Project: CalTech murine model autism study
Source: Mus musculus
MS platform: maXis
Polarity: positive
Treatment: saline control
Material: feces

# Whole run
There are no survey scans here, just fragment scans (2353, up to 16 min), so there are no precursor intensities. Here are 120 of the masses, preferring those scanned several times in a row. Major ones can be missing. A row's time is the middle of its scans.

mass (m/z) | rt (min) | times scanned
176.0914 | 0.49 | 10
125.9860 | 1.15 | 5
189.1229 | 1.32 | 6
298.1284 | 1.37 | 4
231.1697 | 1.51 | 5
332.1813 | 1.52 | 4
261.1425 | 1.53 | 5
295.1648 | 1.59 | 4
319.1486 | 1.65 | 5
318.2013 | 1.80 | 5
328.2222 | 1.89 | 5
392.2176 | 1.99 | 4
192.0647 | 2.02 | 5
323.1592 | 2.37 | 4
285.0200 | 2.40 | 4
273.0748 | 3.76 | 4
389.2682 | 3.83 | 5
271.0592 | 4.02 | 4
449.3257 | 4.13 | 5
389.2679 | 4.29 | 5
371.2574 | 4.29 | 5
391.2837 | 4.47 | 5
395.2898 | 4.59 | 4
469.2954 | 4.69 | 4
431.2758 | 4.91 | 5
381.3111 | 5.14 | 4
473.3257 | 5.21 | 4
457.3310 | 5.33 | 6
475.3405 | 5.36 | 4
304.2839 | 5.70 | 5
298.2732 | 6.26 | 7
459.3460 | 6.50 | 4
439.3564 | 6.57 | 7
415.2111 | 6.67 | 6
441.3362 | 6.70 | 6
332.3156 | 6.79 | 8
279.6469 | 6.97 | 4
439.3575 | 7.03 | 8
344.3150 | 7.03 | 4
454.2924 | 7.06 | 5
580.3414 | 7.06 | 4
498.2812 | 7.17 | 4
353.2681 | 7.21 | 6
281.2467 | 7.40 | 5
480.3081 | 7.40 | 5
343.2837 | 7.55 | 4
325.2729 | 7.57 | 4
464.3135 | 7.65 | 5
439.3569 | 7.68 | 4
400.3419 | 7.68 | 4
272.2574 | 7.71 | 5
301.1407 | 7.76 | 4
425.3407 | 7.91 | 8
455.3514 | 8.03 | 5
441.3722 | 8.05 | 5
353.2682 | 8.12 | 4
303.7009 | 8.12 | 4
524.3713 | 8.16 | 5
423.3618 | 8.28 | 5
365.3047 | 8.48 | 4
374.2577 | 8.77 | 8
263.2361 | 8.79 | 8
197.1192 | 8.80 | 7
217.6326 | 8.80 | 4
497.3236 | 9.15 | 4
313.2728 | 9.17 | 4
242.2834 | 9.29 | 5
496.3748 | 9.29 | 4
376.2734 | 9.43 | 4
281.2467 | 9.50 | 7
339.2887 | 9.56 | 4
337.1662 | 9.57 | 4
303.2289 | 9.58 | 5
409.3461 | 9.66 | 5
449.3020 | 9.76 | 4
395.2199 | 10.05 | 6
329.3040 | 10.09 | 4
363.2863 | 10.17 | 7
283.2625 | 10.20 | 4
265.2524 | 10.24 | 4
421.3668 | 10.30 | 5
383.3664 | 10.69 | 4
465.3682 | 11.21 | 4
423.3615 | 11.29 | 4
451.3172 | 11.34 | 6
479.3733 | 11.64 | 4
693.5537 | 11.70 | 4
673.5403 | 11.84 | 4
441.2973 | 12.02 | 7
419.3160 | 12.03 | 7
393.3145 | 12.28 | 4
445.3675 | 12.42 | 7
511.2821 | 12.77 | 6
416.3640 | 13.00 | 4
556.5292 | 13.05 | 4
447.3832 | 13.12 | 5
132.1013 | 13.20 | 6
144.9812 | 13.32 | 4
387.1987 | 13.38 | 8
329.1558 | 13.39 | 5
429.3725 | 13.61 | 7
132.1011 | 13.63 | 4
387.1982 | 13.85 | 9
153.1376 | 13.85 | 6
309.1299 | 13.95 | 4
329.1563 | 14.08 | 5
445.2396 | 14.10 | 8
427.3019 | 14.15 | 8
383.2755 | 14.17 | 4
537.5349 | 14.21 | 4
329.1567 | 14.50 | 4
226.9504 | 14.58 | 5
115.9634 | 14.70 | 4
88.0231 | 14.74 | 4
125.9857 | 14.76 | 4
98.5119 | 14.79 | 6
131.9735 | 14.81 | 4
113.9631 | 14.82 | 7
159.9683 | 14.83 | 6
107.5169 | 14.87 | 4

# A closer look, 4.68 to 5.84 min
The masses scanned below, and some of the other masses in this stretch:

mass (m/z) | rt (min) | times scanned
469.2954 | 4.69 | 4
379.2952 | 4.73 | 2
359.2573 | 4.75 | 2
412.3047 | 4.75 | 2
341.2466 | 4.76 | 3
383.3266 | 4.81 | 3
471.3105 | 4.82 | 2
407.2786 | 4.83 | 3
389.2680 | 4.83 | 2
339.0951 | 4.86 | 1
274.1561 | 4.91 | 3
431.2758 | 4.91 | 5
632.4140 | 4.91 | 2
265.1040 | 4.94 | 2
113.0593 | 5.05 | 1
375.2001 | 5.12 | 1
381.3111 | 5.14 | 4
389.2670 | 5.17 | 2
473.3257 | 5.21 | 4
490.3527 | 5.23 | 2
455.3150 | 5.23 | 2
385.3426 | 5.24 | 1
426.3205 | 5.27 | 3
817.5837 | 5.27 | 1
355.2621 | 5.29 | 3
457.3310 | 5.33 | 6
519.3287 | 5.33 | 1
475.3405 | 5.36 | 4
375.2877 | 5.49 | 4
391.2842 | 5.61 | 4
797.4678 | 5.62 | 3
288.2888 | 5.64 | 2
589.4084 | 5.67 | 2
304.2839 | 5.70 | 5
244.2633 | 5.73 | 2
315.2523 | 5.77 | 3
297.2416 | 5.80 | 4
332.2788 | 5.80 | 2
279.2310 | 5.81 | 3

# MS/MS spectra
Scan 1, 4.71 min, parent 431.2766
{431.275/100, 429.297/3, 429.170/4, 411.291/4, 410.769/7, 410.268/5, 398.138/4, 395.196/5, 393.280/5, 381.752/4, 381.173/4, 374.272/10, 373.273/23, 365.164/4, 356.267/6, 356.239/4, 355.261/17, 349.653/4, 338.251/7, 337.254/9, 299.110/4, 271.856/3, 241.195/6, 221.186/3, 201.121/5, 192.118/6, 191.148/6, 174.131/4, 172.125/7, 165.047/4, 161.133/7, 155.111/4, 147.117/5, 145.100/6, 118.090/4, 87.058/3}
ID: Tentative composition C24H40NaO5+. A better scan would help confirm this.

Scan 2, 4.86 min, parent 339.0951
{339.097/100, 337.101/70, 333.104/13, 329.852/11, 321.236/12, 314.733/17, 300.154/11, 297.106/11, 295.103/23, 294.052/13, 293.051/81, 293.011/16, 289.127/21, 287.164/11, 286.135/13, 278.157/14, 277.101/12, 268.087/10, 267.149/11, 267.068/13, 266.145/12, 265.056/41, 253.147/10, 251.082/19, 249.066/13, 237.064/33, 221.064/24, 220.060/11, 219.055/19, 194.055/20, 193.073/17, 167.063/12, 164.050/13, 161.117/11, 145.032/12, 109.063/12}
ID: Tentative composition C18H15N2O5+. A better scan would help confirm this. Some main peaks are unassigned, so the spectrum may be mixed.

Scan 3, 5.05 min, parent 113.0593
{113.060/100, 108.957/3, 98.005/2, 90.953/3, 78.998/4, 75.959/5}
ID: Tentative composition C6H9O2+.

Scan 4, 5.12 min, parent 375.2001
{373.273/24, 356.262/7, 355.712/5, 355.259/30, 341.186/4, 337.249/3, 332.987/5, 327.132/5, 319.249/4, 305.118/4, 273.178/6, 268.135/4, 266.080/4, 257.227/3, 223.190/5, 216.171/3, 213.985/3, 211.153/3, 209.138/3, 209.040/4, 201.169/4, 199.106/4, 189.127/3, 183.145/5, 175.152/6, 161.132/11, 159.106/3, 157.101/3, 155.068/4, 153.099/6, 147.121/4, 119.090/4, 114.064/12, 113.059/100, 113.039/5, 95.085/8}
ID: Tentative composition C18H31O8+.
Ranked candidates for C18H30O8 [M+H]+:
- C=C(C)C(=O)OCCOCCOCCOCCOCCOC(=O)C(=C)C 0.18
- other 0.82
Fragment ions:
- 161.132 = C12H17+
- 113.059 = C6H9O2+
- 113.039 = C9H5+
- 95.085 = C7H11+

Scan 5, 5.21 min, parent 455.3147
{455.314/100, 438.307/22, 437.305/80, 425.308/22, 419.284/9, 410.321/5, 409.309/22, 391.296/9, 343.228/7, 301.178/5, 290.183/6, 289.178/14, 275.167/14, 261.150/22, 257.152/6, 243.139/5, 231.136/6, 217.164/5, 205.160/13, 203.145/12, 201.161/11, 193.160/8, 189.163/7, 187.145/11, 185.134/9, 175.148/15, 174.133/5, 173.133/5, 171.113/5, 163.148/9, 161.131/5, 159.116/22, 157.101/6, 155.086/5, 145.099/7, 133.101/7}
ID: Tentative composition C29H43O4+. May be an in-source fragment.

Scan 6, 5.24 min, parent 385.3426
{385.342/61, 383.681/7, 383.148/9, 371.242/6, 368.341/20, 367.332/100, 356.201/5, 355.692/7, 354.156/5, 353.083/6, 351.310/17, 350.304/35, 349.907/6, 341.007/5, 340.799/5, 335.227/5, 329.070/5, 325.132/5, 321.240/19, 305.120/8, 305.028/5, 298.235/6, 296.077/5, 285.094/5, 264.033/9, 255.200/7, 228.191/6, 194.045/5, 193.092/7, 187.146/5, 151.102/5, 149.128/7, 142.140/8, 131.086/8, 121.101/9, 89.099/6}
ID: Tentative composition C22H45N2O3+. A better scan would help confirm this.
Fragment ions:
- 385.342 = C22H45N2O3+ precursor
- 367.332 = C22H43N2O2+ (H2O lost)
- 350.304 = C22H40NO2+ (H2O + NH3 lost)
- 149.128 = C6H17N2O2+
- 131.086 = C10H11+
- 121.101 = C9H13+

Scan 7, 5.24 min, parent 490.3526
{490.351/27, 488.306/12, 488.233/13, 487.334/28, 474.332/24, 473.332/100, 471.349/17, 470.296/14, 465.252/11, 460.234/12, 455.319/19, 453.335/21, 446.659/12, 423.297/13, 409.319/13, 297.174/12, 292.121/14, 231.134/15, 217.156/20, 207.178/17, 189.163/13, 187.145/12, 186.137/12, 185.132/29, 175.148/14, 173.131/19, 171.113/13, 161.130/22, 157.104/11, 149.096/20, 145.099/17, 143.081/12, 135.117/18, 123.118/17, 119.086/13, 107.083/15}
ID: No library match. Formula: undetermined. Small ions: 171.113 C8H15N2O2+, 143.081 C6H11N2O2+.

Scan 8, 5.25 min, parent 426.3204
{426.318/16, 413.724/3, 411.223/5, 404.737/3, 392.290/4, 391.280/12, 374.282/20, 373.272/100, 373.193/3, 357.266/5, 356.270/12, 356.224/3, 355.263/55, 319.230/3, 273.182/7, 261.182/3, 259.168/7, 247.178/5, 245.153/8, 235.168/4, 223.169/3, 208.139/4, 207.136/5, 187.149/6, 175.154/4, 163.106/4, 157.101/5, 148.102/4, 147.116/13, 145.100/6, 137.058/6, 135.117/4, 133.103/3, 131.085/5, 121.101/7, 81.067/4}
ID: Formula C24H40O5, ion [M+NH4]+. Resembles cholic acid (CC(CCC(=O)O)C1CCC2C3C(O)CC4CC(O)CCC4(C)C3CC(O)C12C) but not peak for peak; possibly an isomer.
Fragment ions:
- 426.318 = C24H44NO5+ precursor
- 374.282 = C24H38O3+•
- 373.272 = C24H37O3+ (2 H2O + NH3 lost)
- 356.270 = C24H36O2+•
- 355.263 = C24H35O2+
- 157.101 = C12H13+
- 147.116 = C11H15+
- 145.100 = C11H13+
- 135.117 = C10H15+
- 131.085 = C10H11+
- 121.101 = C9H13+

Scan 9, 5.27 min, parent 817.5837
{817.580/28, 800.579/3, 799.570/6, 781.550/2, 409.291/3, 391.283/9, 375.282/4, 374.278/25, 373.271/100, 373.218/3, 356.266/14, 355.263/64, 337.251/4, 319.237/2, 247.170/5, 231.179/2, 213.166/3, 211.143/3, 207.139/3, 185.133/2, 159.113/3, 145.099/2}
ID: Comes out with scan 8, and the two masses fit one molecule, C24H40O5, as [M+NH4]+ there and [2M+H]+ here. The ion is then C48H81O10+.
Fragment ions:
- 817.580 = C48H81O10+ precursor
- 799.570 = C48H79O9+ (H2O lost)
- 391.283 = C24H39O4+
- 373.271 = C24H37O3+
- 355.263 = C24H35O2+

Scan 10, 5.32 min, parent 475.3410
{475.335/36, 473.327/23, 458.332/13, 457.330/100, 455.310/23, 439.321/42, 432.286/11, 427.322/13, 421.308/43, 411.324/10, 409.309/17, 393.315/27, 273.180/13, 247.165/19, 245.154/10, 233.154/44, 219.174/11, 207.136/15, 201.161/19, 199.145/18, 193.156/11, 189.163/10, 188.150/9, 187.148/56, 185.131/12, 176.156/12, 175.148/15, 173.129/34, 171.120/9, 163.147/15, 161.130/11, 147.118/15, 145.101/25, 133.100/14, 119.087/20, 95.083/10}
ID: Ion C29H47O5+, likely [M+H]+ of C29H46O5; structure open.
Fragment ions:
- 475.335 = C29H47O5+ precursor
- 457.330 = C29H45O4+ (H2O lost)
- 432.286 = C26H40O5+•
- 421.308 = C29H41O2+ (3 H2O lost)
- 411.324 = C28H43O2+ (CH2O2 + H2O lost)
- 409.309 = C28H41O2+
- 393.315 = C28H41O+
- 233.154 = C15H21O2+
- 219.174 = C15H23O+
- 207.136 = C13H19O2+
- 189.163 = C14H21+
- 187.148 = C14H19+
- 185.131 = C14H17+
- 176.156 = C13H20+•
- 175.148 = C13H19+
- 163.147 = C12H19+
- 145.101 = C11H13+
- 133.100 = C10H13+

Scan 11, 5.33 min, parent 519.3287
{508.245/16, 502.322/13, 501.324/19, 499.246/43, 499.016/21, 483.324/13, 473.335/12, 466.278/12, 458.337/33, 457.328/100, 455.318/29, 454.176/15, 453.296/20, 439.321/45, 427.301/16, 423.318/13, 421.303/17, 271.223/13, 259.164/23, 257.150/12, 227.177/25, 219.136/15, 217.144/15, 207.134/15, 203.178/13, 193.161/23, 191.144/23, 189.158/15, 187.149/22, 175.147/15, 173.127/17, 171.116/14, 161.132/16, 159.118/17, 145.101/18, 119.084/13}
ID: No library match. Formula: undetermined. Small ions: 171.116 C13H15+, 161.132 C12H17+.

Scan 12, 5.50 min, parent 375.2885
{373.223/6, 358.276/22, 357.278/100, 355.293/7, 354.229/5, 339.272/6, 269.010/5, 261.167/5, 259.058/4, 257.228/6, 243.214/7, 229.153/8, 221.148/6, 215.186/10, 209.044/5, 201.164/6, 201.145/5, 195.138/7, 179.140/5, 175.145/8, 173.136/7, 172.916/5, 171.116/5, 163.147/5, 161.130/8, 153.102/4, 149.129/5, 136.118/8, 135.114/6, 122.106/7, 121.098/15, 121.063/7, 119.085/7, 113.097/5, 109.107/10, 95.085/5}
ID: Composition C24H39O3+; not identified further. Likely class: Steroids and steroid derivatives.
Fragment ions:
- 357.278 = C24H37O2+ (H2O lost)
- 201.164 = C15H21+
- 195.138 = C12H19O2+
- 171.116 = C13H15+
- 163.147 = C12H19+
- 119.085 = C9H11+
- 95.085 = C7H11+

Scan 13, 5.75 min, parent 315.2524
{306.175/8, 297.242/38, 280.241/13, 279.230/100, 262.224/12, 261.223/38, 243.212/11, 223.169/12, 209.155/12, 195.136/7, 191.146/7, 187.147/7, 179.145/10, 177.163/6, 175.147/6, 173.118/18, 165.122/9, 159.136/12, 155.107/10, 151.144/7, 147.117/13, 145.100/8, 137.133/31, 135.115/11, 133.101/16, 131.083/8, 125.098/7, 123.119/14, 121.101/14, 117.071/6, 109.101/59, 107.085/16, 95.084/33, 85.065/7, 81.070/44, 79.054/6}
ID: Composition C18H35O4+; not identified further. Another ion of the same compound would help confirm this.
Fragment ions:
- 279.230 = C18H31O2+ (2 H2O lost)
- 159.136 = C9H19O2+
- 147.117 = C11H15+
- 145.100 = C11H13+
- 133.101 = C10H13+
- 121.101 = C9H13+
- 109.101 = C8H13+
- 107.085 = C8H11+
- 95.084 = C7H11+
- 85.065 = C5H9O+
- 81.070 = C6H9+
- 79.054 = C6H7+

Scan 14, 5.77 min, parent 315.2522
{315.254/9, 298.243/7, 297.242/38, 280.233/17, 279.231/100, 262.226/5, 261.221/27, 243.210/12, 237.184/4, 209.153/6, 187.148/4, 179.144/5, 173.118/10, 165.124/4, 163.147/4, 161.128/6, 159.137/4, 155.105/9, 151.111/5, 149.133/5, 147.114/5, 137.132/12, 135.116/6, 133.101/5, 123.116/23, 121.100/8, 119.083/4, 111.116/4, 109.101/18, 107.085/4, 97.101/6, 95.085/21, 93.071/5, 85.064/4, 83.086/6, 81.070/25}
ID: Composition C18H35O4+; not identified further.
Fragment ions:
- 315.254 = C18H35O4+ precursor
- 297.242 = C18H33O3+ (H2O lost)
- 279.231 = C18H31O2+ (2 H2O lost)
- 261.221 = C18H29O+ (3 H2O lost)
- 243.210 = C18H27+
- 173.118 = C9H17O3+
- 163.147 = C12H19+
- 151.111 = C10H15O+
- 137.132 = C10H17+
- 135.116 = C10H15+
- 133.101 = C10H13+
- 123.116 = C9H15+
- 121.100 = C9H13+
- 109.101 = C8H13+
- 107.085 = C8H11+
- 97.101 = C7H13+
- 95.085 = C7H11+
- 83.086 = C6H11+
- 81.070 = C6H9+

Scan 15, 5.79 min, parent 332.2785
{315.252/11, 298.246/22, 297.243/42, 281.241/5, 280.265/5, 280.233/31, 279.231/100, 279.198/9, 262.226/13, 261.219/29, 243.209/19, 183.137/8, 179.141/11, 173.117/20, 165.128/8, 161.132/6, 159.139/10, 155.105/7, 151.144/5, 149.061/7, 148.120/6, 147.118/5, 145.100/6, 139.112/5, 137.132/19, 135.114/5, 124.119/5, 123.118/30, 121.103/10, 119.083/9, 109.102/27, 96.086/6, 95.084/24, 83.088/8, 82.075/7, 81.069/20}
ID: Tentative composition C18H38NO4+. A better scan would help confirm this.

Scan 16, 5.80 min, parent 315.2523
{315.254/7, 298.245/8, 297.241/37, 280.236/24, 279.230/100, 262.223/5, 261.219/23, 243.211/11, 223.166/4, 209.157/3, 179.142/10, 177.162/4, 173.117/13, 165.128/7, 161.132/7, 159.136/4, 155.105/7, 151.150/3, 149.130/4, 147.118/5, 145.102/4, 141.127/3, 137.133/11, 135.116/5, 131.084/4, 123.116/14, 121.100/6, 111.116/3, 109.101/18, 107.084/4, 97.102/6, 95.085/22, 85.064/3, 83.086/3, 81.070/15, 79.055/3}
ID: Composition C18H35O4+; not identified further.
Fragment ions:
- 315.254 = C18H35O4+ precursor
- 297.241 = C18H33O3+ (H2O lost)
- 279.230 = C18H31O2+ (2 H2O lost)
- 261.219 = C18H29O+ (3 H2O lost)
- 173.117 = C9H17O3+
- 161.132 = C12H17+
- 137.133 = C10H17+
- 135.116 = C10H15+
- 123.116 = C9H15+
- 121.100 = C9H13+
- 109.101 = C8H13+
- 95.085 = C7H11+
- 81.070 = C6H9+

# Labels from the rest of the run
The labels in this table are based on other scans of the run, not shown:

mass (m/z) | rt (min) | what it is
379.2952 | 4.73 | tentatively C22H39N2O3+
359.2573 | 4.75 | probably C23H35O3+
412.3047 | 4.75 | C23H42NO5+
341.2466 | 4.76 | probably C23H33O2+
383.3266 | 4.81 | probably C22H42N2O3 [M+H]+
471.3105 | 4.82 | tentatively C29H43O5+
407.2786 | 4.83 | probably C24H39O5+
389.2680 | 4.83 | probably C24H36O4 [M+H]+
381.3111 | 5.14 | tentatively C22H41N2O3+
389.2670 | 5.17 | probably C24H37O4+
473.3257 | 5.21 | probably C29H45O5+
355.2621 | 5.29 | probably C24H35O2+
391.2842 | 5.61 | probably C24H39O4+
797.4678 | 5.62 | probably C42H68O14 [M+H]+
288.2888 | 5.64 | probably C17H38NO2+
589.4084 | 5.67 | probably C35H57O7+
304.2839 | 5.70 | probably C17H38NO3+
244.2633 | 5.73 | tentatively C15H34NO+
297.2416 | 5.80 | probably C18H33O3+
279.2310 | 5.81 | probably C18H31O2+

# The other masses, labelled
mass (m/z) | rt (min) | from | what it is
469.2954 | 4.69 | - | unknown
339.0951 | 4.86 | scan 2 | tentatively C18H15N2O5+ (the spectrum may be mixed)
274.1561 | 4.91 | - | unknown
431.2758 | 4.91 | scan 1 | tentatively C24H40NaO5+
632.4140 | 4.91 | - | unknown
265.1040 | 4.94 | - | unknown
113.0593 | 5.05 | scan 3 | tentatively C6H9O2+
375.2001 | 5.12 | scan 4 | tentatively C18H31O8+
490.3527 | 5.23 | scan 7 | unknown
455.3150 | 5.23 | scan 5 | tentatively C29H43O4+
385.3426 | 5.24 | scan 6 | tentatively C22H45N2O3+
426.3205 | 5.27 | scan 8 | tentatively cholic acid or an isomer, C24H40O5 [M+NH4]+
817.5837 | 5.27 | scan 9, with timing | probably [2M+H]+ of the molecule that gives 426.3205 (tentatively cholic acid or an isomer)
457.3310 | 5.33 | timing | probably [M+H-H2O]+ of the molecule that gives 475.3405 (C29H46O5)
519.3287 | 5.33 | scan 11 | unknown
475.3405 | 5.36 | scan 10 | probably C29H46O5 [M+H]+
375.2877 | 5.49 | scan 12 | C24H39O3+
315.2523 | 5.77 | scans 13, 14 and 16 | probably C18H35O4+
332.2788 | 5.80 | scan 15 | tentatively C18H38NO4+

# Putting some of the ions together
- At 5.27 min, 2 masses probably come from one molecule, tentatively cholic acid or an isomer (C24H40O5): 426.3205 [M+NH4]+ and 817.5837 [2M+H]+.
- At 5.36 min, 2 masses probably come from one molecule, C29H46O5: 475.3405 [M+H]+ and 457.3310 [M+H-H2O]+.